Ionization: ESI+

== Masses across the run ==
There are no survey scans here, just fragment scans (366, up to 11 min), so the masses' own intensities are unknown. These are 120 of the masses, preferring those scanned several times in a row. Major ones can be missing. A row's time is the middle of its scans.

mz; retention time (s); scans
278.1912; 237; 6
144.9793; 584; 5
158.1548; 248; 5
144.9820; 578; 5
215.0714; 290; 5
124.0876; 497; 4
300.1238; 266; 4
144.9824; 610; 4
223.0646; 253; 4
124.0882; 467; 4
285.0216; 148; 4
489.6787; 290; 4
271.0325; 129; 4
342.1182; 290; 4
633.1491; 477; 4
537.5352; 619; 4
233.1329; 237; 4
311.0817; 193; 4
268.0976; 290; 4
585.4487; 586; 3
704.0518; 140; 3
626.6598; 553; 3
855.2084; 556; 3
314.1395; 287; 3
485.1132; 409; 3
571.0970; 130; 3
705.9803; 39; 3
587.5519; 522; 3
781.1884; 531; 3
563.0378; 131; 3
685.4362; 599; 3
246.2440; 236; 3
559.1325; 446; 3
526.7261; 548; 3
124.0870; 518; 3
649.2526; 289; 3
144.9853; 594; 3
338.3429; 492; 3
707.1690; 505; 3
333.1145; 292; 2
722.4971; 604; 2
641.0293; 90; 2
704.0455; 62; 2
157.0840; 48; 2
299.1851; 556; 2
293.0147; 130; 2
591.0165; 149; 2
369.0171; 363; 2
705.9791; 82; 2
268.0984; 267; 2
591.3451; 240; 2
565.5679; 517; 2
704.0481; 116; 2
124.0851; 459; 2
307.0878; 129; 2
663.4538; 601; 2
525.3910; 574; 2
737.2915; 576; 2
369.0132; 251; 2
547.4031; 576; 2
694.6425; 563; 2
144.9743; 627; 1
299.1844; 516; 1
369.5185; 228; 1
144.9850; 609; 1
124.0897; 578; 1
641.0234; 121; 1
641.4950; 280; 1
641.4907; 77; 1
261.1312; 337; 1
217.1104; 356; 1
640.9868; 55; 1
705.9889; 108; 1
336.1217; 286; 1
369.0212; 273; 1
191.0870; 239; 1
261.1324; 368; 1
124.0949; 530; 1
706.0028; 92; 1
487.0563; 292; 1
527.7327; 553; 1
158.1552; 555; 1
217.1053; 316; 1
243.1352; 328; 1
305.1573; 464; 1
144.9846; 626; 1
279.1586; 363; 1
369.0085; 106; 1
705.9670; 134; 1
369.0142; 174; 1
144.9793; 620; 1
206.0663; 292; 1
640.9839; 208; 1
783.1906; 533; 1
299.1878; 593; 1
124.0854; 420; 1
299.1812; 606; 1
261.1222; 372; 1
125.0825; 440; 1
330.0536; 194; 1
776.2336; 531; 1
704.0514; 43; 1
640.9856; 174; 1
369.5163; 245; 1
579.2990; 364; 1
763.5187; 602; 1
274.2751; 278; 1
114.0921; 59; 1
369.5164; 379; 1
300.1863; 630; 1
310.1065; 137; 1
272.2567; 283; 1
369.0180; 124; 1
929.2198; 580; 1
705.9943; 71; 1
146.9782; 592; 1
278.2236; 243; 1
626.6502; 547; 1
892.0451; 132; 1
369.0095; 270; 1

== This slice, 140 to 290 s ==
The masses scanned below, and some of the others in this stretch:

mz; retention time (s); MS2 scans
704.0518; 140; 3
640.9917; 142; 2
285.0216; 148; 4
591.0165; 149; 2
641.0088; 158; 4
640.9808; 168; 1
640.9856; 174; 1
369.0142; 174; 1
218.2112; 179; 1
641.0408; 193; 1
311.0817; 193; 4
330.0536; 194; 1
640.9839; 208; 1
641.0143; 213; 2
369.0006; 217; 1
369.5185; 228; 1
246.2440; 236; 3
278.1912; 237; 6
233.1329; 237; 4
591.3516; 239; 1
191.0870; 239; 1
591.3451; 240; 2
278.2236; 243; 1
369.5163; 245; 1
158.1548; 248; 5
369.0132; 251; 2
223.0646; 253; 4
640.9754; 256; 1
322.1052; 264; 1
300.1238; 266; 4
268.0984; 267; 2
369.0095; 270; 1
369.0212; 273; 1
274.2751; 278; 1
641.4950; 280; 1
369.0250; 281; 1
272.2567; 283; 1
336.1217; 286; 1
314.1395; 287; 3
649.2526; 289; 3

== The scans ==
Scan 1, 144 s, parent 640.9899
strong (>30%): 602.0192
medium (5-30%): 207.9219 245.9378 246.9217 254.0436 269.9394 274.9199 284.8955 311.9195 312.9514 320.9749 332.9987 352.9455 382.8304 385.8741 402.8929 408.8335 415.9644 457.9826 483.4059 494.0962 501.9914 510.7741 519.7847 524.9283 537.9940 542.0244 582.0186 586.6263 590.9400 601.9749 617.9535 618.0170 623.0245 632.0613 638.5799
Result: Reads as inorganic or metal-containing ion.

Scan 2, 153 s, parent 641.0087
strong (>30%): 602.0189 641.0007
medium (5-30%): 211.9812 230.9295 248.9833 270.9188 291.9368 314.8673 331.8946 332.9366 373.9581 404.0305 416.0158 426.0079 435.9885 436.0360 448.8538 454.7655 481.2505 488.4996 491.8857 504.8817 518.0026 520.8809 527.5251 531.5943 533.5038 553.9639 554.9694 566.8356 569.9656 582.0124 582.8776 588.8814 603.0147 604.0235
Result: Reads as inorganic or metal-containing ion.

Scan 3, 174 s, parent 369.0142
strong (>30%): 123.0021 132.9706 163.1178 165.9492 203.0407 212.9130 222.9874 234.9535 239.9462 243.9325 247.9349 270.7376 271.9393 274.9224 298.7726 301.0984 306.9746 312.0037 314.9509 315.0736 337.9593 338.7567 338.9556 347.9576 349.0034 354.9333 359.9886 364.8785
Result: Reads as inorganic or metal-containing ion.

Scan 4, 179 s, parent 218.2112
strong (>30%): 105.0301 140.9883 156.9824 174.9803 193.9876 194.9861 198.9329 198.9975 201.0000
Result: Tentative composition C12H28NO2+.

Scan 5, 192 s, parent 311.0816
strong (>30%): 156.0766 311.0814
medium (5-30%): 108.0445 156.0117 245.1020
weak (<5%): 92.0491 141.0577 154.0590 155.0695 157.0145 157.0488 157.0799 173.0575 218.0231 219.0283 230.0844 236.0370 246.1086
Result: [M+H]+ of C12H14N4O4S, probably Sulfadimethoxine, COc1cc(NS(=O)(=O)c2ccc(N)cc2)nc(OC)n1.
Candidates for C12H14N4O4S [M+H]+, with the chance of each:
Sulfadimethoxine, COc1cc(NS(=O)(=O)c2ccc(N)cc2)nc(OC)n1, p=0.79
sulphamoprine, COc1cc(OC)nc(NS(=O)(=O)c2ccc(N)cc2)n1, p=0.09
Sulfadoxine, COc1ncnc(NS(=O)(=O)c2ccc(N)cc2)c1OC, p=0.05
none of these, p=0.07
Peak formulas, by exact mass:
m/z 108.0445 C6H6NO+
m/z 155.0695 C8H11O3+ loss of C4H4N4OS
m/z 156.0117 C6H6NO2S+ from *S(=O)(=O)c1ccc(N)cc1
m/z 156.0766 C6H10N3O2+ from *Nc1cc(OC)nc(OC)n1
m/z 218.0231 C6H8N3O4S+ from *S(=O)(=O)Nc1cc(OC)nc(OC)n1
m/z 236.0370 C11H10NO3S+ loss of CH5N3O
m/z 245.1020 C12H13N4O2+ loss of H2O2S
m/z 311.0814 precursor

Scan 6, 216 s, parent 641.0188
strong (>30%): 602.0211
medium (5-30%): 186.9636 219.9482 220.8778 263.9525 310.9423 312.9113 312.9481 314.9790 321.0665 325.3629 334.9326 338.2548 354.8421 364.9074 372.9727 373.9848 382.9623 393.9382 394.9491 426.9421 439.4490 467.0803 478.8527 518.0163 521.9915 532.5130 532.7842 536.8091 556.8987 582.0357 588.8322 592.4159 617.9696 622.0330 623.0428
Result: Reads as inorganic or metal-containing ion.

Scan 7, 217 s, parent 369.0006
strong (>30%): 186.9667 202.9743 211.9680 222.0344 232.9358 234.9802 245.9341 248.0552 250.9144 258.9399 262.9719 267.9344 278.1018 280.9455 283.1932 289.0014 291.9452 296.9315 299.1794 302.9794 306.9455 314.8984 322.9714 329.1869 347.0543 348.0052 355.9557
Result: Reads as inorganic or metal-containing ion.

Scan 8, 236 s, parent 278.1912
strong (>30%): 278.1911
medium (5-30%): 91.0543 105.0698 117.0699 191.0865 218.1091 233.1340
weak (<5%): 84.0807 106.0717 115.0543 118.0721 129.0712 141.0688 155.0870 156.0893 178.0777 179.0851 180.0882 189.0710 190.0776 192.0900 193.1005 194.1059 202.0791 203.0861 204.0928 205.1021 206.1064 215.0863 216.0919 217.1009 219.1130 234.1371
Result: The ion is C20H24N+. A better scan would help confirm this.

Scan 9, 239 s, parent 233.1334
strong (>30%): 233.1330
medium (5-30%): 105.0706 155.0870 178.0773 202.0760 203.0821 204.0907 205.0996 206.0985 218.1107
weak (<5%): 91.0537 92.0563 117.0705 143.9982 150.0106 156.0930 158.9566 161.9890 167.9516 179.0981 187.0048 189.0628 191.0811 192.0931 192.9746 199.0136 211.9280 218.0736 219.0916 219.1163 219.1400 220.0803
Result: The ion is C18H17+. A better scan would help confirm this.

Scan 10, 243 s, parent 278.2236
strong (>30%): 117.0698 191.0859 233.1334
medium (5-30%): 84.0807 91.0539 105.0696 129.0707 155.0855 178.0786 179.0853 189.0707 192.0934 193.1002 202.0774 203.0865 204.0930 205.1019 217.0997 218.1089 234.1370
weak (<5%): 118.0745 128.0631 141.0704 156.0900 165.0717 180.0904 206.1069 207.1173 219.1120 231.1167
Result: Unknown.

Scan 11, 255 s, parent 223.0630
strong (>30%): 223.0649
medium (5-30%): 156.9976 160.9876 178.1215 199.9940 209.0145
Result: Reads as siloxane background ion. A better scan would help confirm this.

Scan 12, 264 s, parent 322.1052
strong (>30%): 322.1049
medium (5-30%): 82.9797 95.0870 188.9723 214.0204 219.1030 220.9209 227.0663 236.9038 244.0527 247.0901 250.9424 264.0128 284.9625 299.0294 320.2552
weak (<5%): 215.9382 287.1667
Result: The ion is C17H17NNaO4+. This ion alone may not settle the call.

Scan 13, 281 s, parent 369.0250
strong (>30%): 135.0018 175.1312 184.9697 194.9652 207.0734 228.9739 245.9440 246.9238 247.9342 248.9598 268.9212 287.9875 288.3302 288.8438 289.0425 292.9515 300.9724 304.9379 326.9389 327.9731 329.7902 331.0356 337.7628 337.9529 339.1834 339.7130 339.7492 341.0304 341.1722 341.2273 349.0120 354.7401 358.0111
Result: Reads as inorganic or metal-containing ion.

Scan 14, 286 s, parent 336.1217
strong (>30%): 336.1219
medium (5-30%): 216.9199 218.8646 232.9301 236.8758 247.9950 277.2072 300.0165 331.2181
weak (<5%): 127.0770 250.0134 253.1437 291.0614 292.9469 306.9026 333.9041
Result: The ion is C18H19NNaO4+. This ion alone may not settle the call.

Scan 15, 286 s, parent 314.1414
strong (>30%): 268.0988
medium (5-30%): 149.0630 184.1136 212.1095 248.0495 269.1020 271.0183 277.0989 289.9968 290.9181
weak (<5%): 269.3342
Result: Neutral losses: C2H6O to 268.0988. Tentative formulas, best first: C15H24NO4S+ 0.21.

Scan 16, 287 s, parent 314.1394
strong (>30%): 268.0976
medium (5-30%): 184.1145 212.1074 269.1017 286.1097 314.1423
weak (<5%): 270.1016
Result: [M+H]+ of C18H19NO4, probably Coumarin 314, CCOC(=O)c1cc2cc3c4c(c2oc1=O)CCCN4CCC3. Likely class: Coumarins and derivatives. A better scan would help confirm this.
Candidates for C18H19NO4 [M+H]+, with the chance of each:
Coumarin 314, CCOC(=O)c1cc2cc3c4c(c2oc1=O)CCCN4CCC3, p=0.88
none of these, p=0.12
Peak formulas, by exact mass:
m/z 212.1074 C14H14NO+ loss of C4H6O3
m/z 268.0976 C16H14NO3+ loss of C2H6O

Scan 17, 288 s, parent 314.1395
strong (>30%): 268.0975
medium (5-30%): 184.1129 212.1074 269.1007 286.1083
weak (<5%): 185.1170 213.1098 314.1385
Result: [M+H]+ of C18H19NO4, probably Coumarin 314, CCOC(=O)c1cc2cc3c4c(c2oc1=O)CCCN4CCC3. Likely class: Coumarins and derivatives.
Candidates for C18H19NO4 [M+H]+, with the chance of each:
Coumarin 314, CCOC(=O)c1cc2cc3c4c(c2oc1=O)CCCN4CCC3, p=0.89
none of these, p=0.11
Peak formulas, by exact mass:
m/z 212.1074 C14H14NO+ loss of C4H6O3
m/z 268.0975 C16H14NO3+ loss of C2H6O
m/z 314.1385 precursor

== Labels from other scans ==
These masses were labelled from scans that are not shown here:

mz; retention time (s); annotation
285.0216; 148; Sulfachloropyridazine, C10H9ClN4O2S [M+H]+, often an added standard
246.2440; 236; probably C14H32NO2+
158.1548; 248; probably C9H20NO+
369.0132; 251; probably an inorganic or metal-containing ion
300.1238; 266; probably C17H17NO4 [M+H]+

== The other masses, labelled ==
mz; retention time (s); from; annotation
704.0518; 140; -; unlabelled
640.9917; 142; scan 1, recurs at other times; probably an inorganic or metal-containing ion (perhaps background, or a peak's tail)
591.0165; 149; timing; probably [2M+Na]+ of the molecule that gives 285.0216 (Sulfachloropyridazine), often an added standard
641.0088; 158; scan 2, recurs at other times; probably an inorganic or metal-containing ion (perhaps background, or a peak's tail)
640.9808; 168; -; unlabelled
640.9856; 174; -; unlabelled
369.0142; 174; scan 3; probably an inorganic or metal-containing ion
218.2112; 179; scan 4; tentatively C12H28NO2+
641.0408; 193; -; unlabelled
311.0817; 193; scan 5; likely Sulfadimethoxine, C12H14N4O4S [M+H]+, often an added standard
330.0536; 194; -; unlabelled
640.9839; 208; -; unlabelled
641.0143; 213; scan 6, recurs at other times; probably an inorganic or metal-containing ion (perhaps background, or a peak's tail)
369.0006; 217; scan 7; probably an inorganic or metal-containing ion
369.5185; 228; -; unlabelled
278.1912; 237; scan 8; probably C20H24N+
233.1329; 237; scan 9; probably C18H17+
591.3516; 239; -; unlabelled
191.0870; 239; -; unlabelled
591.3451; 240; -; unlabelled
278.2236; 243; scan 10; unlabelled
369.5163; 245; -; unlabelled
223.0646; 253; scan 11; probably a siloxane background ion
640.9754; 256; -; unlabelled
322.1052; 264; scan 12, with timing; probably [M+Na]+ of the molecule that gives 300.1238 (C17H17NO4)
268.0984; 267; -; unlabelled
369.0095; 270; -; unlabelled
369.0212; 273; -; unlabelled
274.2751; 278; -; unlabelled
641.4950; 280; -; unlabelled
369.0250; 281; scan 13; probably an inorganic or metal-containing ion
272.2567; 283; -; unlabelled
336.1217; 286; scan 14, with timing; probably [M+Na]+ of the molecule that gives 314.1395 (likely Coumarin 314), usually a lab contaminant
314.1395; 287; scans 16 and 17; likely Coumarin 314, C18H19NO4 [M+H]+, usually a lab contaminant
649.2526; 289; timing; probably [2M+Na]+ of the molecule that gives 314.1395 (likely Coumarin 314), usually a lab contaminant

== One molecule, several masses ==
- At 148 s, 2 masses probably come from one molecule, Sulfachloropyridazine (C10H9ClN4O2S), often an added standard: 285.0216 [M+H]+ and 591.0165 [2M+Na]+.
- At 266 s, 2 masses probably come from one molecule, C17H17NO4: 300.1238 [M+H]+ and 322.1052 [M+Na]+.
- At 287 s, 3 masses probably come from one molecule, likely Coumarin 314 (C18H19NO4), usually a lab contaminant: 314.1395 [M+H]+, 336.1217 [M+Na]+ and 649.2526 [2M+Na]+.